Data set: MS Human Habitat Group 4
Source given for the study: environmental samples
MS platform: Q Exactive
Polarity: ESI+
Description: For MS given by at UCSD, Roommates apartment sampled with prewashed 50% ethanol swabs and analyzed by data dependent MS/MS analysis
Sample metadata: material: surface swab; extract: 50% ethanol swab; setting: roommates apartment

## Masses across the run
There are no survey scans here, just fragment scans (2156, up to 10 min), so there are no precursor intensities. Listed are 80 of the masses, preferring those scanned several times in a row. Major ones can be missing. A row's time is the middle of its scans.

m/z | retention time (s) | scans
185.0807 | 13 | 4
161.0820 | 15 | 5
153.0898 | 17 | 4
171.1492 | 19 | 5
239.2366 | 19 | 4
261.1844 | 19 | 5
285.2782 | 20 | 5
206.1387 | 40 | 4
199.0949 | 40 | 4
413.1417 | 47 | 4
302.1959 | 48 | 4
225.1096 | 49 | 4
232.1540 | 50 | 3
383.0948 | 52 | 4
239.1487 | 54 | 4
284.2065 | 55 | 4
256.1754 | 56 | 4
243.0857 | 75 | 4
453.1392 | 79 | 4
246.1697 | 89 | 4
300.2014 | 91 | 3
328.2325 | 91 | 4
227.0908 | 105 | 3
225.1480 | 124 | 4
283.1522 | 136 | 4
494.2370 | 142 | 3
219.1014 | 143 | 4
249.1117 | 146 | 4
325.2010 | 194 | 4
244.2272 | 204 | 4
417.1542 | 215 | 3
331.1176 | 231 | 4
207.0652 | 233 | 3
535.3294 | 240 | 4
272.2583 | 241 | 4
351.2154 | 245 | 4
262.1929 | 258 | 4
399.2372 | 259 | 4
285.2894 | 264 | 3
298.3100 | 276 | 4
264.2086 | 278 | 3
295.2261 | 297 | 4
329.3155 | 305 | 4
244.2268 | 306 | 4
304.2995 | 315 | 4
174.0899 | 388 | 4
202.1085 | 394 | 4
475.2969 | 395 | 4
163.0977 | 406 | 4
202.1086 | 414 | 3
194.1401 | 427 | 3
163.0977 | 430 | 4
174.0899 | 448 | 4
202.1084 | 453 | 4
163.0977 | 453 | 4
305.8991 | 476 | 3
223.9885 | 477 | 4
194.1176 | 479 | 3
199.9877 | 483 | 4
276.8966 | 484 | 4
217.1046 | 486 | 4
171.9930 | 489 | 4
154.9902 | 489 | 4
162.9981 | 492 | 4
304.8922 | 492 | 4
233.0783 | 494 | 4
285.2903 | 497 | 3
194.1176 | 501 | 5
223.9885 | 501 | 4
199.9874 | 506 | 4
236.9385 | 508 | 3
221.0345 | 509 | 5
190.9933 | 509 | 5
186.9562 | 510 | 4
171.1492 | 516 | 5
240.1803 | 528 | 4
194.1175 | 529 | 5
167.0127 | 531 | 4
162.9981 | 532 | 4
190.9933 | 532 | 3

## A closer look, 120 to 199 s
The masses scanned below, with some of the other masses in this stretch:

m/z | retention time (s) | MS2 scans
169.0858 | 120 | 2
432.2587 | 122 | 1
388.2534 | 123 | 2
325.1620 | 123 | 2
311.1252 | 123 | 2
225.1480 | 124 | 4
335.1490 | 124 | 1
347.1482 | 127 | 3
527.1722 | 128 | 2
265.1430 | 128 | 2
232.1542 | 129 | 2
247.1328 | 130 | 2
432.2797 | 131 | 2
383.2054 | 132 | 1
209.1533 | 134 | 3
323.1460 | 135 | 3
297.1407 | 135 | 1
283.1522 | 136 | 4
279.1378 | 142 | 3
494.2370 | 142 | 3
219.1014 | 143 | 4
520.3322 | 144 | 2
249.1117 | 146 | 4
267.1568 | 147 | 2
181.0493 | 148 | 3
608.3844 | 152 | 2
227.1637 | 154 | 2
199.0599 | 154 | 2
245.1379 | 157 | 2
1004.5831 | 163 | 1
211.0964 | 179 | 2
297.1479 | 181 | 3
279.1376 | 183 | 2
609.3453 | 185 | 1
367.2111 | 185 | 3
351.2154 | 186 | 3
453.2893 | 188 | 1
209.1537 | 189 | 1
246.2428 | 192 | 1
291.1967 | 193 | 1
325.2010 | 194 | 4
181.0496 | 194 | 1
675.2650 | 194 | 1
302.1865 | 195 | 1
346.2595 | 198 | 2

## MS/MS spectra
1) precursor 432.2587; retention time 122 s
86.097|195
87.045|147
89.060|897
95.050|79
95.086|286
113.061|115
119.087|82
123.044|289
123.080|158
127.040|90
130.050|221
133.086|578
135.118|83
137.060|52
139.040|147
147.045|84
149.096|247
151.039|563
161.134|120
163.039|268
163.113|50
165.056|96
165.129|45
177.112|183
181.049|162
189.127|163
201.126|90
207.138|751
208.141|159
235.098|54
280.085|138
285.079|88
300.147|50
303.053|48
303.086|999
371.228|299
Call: Tentative composition C21H38NO8+. This spectrum alone may not be enough to confirm it. (p = 0.53).
Annotated peaks:
- 89.060: C4H9O2+
- 95.086: C7H11+
- 123.044: C7H7O2+
- 123.080: C8H11O+
- 133.086: C6H13O3+
- 137.060: C8H9O2+
- 149.096: C10H13O+
- 151.039: C8H7O3+
- 163.039: C9H7O3+
- 177.112: C8H17O4+
- 181.049: C9H9O4+
- 189.127: C13H17O+
- 207.138: C13H19O2+

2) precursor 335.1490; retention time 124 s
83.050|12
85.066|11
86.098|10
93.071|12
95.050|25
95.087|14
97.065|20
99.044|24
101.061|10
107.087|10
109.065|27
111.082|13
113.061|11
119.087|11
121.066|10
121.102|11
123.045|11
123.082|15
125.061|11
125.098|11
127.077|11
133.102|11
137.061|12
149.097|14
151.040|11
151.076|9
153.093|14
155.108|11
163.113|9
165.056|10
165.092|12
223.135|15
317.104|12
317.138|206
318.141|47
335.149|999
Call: Mass differences fit H2O to 317.138. Small ions: 109.065 C7H9O+, 99.044 C5H7O2+, 97.065 C6H9O+, 95.050 C6H7O+. Formula: undetermined. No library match.

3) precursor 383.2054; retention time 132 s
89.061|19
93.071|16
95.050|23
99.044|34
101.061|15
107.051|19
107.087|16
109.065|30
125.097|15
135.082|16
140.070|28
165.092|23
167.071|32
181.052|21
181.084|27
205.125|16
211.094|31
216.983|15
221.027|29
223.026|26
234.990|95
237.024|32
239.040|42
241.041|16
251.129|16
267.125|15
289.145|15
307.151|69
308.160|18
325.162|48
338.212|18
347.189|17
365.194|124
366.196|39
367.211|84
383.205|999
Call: Mass differences fit H2O to 365.194. Small ions: 167.071 C9H11O3+, 165.092 C10H13O2+, 109.065 C7H9O+, 99.044 C5H7O2+. Formula: undetermined. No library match.

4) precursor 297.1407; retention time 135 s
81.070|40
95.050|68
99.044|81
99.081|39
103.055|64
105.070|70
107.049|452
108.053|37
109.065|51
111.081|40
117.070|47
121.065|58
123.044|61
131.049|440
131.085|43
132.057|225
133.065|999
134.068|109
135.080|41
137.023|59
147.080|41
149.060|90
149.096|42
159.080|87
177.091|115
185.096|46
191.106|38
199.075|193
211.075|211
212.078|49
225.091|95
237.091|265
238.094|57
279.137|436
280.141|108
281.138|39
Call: Small ions: 109.065 C7H9O+, 105.070 C8H9+, 103.055 C8H7+, 99.044 C5H7O2+, 95.050 C6H7O+. Formula: undetermined. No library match.

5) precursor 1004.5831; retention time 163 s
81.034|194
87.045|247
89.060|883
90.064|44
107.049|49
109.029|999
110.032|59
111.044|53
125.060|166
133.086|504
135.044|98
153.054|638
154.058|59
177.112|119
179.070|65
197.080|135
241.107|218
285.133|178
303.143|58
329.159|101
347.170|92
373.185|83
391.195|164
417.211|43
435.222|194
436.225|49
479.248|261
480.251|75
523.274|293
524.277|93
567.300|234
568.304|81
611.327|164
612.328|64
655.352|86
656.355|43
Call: Small ions: 153.054 C8H9O3+, 133.086 C6H13O3+, 125.060 C7H9O2+, 111.044 C6H7O2+, 109.029 C6H5O2+, 89.060 C4H9O2+, 87.045 C4H7O2+, 81.034 C5H5O+. Commonly read as 133.086 (polyethylene glycol unit), 89.060 (polyethylene glycol unit), though other structures fit. Formula: undetermined. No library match.

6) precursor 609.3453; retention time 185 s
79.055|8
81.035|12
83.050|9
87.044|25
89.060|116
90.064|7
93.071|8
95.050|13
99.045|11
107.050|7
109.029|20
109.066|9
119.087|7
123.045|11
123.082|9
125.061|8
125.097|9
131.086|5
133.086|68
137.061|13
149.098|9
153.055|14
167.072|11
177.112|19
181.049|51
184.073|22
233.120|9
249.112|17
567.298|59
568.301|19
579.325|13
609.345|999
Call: Mass differences fit C3H6 to 567.298. Small ions: 153.055 C8H9O3+, 133.086 C6H13O3+, 109.029 C6H5O2+, 95.050 C6H7O+, 89.060 C4H9O2+, 87.044 C4H7O2+. Commonly read as 133.086 (polyethylene glycol unit), 89.060 (polyethylene glycol unit), though other structures fit. Formula: undetermined. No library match.

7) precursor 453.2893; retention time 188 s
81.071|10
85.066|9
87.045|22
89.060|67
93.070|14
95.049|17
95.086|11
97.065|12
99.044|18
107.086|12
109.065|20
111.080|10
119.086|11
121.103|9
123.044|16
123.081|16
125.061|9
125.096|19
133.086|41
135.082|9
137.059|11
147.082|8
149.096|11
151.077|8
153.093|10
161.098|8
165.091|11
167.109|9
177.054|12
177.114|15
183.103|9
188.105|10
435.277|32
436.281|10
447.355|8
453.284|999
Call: Small ions: 149.096 C10H13O+, 133.086 C6H13O3+, 123.081 C8H11O+, 123.044 C7H7O2+, 119.086 C9H11+, 111.080 C7H11O+, 109.065 C7H9O+, 107.086 C8H11+, 99.044 C5H7O2+, 97.065 C6H9O+, 95.086 C7H11+, 95.049 C6H7O+, 93.070 C7H9+, 89.060 C4H9O2+, 87.045 C4H7O2+. Commonly read as 133.086 (polyethylene glycol unit), 89.060 (polyethylene glycol unit), though other structures fit. Formula: undetermined. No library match.

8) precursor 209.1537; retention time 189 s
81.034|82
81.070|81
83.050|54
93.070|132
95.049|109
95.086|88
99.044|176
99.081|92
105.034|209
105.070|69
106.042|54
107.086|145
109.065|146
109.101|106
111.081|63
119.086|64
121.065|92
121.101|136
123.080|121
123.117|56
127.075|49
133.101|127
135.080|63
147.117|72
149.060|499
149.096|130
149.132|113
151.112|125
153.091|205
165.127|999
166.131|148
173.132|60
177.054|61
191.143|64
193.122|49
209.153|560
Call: C13H21O2+; most likely C13H20O2 as [M+H]+. No structure assigned. (p = 0.86).
Annotated peaks:
- 81.034: C5H5O+ loss of C8H16O
- 81.070: C6H9+ loss of C7H12O2
- 83.050: C5H7O+ loss of C8H14O
- 93.070: C7H9+ loss of C6H12O2
- 95.049: C6H7O+ loss of C7H14O
- 95.086: C7H11+ loss of C6H10O2
- 99.044: C5H7O2+ loss of C8H14
- 99.081: C6H11O+ loss of C7H10O
- 105.034: C7H5O+
- 105.070: C8H9+ loss of C5H12O2
- 107.086: C8H11+ loss of C5H10O2
- 109.065: C7H9O+ loss of C6H12O
- 109.101: C8H13+ loss of C5H8O2
- 111.081: C7H11O+ loss of C6H10O
- 119.086: C9H11+ loss of C4H10O2
- 121.065: C8H9O+ loss of C5H12O
- 121.101: C9H13+ loss of C4H8O2
- 123.080: C8H11O+ loss of C5H10O
- 123.117: C9H15+ loss of C4H6O2
- 127.075: C7H11O2+ loss of C6H10
- 133.101: C10H13+ loss of C3H8O2
- 135.080: C9H11O+ loss of C4H10O
- 147.117: C11H15+ loss of C2H6O2
- 149.096: C10H13O+ loss of C3H8O
- 149.132: C11H17+ loss of C2H4O2
- 151.112: C10H15O+ loss of C3H6O
- 153.091: C9H13O2+ loss of C4H8
- 165.127: C11H17O+ loss of C2H4O
- 173.132: C13H17+ loss of 2 H2O
- 191.143: C13H19O+ loss of H2O
- 193.122: C12H17O2+ loss of CH4
- 209.153: C13H21O2+ (precursor)

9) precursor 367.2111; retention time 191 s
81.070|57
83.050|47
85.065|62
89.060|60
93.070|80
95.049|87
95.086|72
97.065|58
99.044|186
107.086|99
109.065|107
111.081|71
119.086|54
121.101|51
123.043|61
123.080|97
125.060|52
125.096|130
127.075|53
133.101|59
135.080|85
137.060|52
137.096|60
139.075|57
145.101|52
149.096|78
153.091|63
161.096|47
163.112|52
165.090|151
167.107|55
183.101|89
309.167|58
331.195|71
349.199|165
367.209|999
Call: C20H31O6+; most likely C20H30O6 as [M+H]+. No structure assigned. (p = 0.81).
Annotated peaks:
- 81.070: C6H9+
- 83.050: C5H7O+
- 85.065: C5H9O+
- 89.060: C4H9O2+
- 93.070: C7H9+
- 95.049: C6H7O+
- 95.086: C7H11+
- 97.065: C6H9O+
- 99.044: C5H7O2+
- 107.086: C8H11+
- 109.065: C7H9O+
- 111.081: C7H11O+
- 119.086: C9H11+
- 121.101: C9H13+
- 123.080: C8H11O+
- 125.060: C7H9O2+
- 127.075: C7H11O2+
- 133.101: C10H13+
- 135.080: C9H11O+
- 137.060: C8H9O2+
- 137.096: C9H13O+
- 139.075: C8H11O2+
- 145.101: C11H13+
- 149.096: C10H13O+
- 153.091: C9H13O2+
- 161.096: C11H13O+
- 163.112: C11H15O+
- 165.090: C10H13O2+
- 167.107: C10H15O2+
- 183.101: C10H15O3+ loss of C10H16O3
- 349.199: C20H29O5+ loss of H2O
- 367.209: C20H31O6+ (precursor)

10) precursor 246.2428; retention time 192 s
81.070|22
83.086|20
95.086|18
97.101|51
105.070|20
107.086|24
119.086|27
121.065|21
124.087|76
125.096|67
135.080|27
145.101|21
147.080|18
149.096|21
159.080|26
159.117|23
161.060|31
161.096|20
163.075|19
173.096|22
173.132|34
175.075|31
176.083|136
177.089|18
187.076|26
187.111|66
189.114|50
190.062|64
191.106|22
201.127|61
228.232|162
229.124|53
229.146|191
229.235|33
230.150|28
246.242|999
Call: Tentative composition C14H32NO2+.

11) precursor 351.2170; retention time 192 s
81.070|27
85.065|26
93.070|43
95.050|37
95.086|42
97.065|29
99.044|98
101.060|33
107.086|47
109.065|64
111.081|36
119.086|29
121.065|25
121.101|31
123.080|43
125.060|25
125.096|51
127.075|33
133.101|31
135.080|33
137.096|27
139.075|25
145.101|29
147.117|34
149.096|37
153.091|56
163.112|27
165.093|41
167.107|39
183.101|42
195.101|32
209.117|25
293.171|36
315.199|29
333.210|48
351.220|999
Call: Formula candidates: C20H31O5+, score 0.87. Assuming C20H31O5+: assigned ions: 209.117 C12H17O3+, 195.101 C11H15O3+, 183.101 C10H15O3+, 167.107 C10H15O2+, 163.112 C11H15O+, 153.091 C9H13O2+, 149.096 C10H13O+, 147.117 C11H15+, 145.101 C11H13+, 139.075 C8H11O2+, 137.096 C9H13O+, 135.080 C9H11O+, 133.101 C10H13+, 127.075 C7H11O2+, 125.060 C7H9O2+, 123.080 C8H11O+, 121.101 C9H13+, 121.065 C8H9O+, 119.086 C9H11+, 111.081 C7H11O+, 109.065 C7H9O+, 107.086 C8H11+, 101.060 C5H9O2+, 99.044 C5H7O2+, 97.065 C6H9O+, 95.086 C7H11+, 95.050 C6H7O+, 93.070 C7H9+, 85.065 C5H9O+, 81.070 C6H9+. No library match.

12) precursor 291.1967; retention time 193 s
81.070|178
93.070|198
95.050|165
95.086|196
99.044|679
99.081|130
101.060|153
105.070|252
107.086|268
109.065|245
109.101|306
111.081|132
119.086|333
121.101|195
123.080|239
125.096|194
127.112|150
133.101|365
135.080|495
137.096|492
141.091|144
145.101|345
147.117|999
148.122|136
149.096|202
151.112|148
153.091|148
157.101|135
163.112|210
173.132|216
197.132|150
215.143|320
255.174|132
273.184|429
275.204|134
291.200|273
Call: C18H27O3+; most likely C18H26O3 as [M+H]+. No structure assigned. (p = 0.81).
Annotated peaks:
- 81.070: C6H9+
- 93.070: C7H9+ loss of C11H18O3
- 95.050: C6H7O+ loss of C12H20O2
- 95.086: C7H11+ loss of C11H16O3
- 99.044: C5H7O2+ loss of C13H20O
- 99.081: C6H11O+ loss of C12H16O2
- 101.060: C5H9O2+ loss of C13H18O
- 105.070: C8H9+ loss of C10H18O3
- 107.086: C8H11+ loss of C10H16O3
- 109.065: C7H9O+ loss of C11H18O2
- 109.101: C8H13+ loss of C10H14O3
- 111.081: C7H11O+ loss of C11H16O2
- 119.086: C9H11+ loss of C9H16O3
- 121.101: C9H13+ loss of C9H14O3
- 123.080: C8H11O+ loss of C10H16O2
- 127.112: C8H15O+ loss of C10H12O2
- 133.101: C10H13+ loss of C8H14O3
- 135.080: C9H11O+ loss of C9H16O2
- 137.096: C9H13O+ loss of C9H14O2
- 141.091: C8H13O2+ loss of C10H14O
- 145.101: C11H13+ loss of C7H14O3
- 147.117: C11H15+ loss of C7H12O3
- 149.096: C10H13O+ loss of C8H14O2
- 151.112: C10H15O+ loss of C8H12O2
- 153.091: C9H13O2+ loss of C9H14O
- 157.101: C12H13+ loss of C6H14O3
- 163.112: C11H15O+ loss of C7H12O2
- 173.132: C13H17+ loss of C5H10O3
- 197.132: C15H17+
- 215.143: C15H19O+ loss of C3H8O2
- 255.174: C18H23O+ loss of 2 H2O
- 273.184: C18H25O2+ loss of H2O

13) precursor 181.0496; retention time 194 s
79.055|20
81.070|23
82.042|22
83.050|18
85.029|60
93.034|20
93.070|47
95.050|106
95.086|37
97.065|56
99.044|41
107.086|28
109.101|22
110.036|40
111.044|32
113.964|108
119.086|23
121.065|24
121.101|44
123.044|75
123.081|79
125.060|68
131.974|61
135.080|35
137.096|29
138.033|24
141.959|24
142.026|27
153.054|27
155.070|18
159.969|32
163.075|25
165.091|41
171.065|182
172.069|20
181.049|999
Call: Composition C9H9O4+; not identified further.

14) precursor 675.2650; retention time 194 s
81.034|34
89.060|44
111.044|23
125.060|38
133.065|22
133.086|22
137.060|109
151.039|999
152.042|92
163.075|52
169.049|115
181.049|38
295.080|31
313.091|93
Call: [M+H]+ of C34H42O14; a weak lead is COc1cc(CC(CO)C(CO)Cc2ccc(OC3OC(COC(=O)c4ccc(O)c(OC)c4)C(O)C(O)C3O)c(OC)c2)ccc1O or something close to it. (p = 0.52). Class: Lignan glycosides.
Annotated peaks:
- 89.060: C4H9O2+
- 137.060: C8H9O2+
- 151.039: C8H7O3+
- 163.075: C10H11O2+
- 169.049: C8H9O4+
- 313.091: C14H17O8+
Possible structures for C34H42O14 [M+H]+ (probability):
- COc1cc(CC(CO)C(CO)Cc2ccc(OC3OC(COC(=O)c4ccc(O)c(OC)c4)C(O)C(O)C3O)c(OC)c2)ccc1O, p=41%
- none of these, p=59%

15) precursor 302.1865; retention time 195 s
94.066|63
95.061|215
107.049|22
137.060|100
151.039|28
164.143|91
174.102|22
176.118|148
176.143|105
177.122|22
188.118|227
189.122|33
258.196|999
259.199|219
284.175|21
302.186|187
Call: Mass differences fit CO2 to 258.196. Formula candidates: C17H24N3O2+, score 0.79. The first would be C17H23N3O2 as [M+H]+. Assuming C17H24N3O2+: peaks explained: 258.196 C16H24N3+, 188.118 C11H14N3+, 176.143 C12H18N+, 176.118 C10H14N3+, 164.143 C11H18N+, 137.060 C8H9O2+, 95.061 C5H7N2+, 94.066 C6H8N+. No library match.

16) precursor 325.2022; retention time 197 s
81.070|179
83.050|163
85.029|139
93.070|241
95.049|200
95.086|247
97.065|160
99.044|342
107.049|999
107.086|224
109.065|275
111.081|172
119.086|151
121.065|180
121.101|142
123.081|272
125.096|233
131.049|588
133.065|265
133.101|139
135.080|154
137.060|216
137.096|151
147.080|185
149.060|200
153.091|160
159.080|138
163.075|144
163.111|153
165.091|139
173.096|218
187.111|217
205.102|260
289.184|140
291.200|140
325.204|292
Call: Small ions: 137.096 C9H13O+, 135.080 C9H11O+, 133.101 C10H13+, 123.081 C8H11O+, 121.101 C9H13+, 121.065 C8H9O+, 119.086 C9H11+, 111.081 C7H11O+, 109.065 C7H9O+, 107.086 C8H11+, 107.049 C7H7O+, 99.044 C5H7O2+, 97.065 C6H9O+, 95.086 C7H11+, 95.049 C6H7O+, 93.070 C7H9+, 85.029 C4H5O2+, 83.050 C5H7O+, 81.070 C6H9+. Formula: undetermined. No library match.

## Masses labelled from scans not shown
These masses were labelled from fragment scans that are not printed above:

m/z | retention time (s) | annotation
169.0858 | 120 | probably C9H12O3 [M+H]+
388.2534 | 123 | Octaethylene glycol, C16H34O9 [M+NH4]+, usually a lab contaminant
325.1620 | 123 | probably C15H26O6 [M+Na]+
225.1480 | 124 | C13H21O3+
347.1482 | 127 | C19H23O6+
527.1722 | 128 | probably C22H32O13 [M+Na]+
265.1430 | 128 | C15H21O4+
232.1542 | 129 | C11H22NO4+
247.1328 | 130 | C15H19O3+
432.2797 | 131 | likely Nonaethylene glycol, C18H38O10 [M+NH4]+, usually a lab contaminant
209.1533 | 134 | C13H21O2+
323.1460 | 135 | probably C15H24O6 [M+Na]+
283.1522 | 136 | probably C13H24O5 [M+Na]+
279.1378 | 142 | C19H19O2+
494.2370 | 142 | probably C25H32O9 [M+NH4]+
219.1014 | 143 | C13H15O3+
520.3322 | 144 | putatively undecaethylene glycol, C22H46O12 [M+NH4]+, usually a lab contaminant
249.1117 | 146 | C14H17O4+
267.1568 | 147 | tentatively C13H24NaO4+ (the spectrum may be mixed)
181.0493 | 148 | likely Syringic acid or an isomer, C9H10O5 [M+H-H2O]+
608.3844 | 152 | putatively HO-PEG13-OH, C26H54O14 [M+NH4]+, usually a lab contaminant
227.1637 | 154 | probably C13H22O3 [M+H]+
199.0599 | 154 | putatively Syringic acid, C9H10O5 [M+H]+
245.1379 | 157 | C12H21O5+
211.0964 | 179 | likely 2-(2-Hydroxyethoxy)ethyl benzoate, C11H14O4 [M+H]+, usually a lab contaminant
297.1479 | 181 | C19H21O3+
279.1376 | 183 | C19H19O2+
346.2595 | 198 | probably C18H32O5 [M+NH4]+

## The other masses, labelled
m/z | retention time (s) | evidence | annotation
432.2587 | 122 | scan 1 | tentatively C21H38NO8+
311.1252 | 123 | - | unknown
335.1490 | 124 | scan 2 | unknown
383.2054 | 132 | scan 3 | unknown
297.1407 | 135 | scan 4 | unknown
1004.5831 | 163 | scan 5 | unknown
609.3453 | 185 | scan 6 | unknown
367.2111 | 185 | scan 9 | probably C20H30O6 [M+H]+
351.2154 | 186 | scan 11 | unknown
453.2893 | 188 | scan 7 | unknown
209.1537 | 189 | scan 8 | probably C13H20O2 [M+H]+
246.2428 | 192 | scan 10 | tentatively C14H32NO2+
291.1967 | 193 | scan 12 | probably C18H26O3 [M+H]+
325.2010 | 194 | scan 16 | unknown
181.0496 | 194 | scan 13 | probably C9H9O4+
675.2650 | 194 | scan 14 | tentatively COc1cc(CC(CO)C(CO)Cc2ccc(OC3OC(COC(=O)c4ccc(O)c(OC)c4)C(O)C(O)C3O)c(OC)c2)ccc1O or an isomer, C34H42O14 [M+H]+
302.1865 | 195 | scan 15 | unknown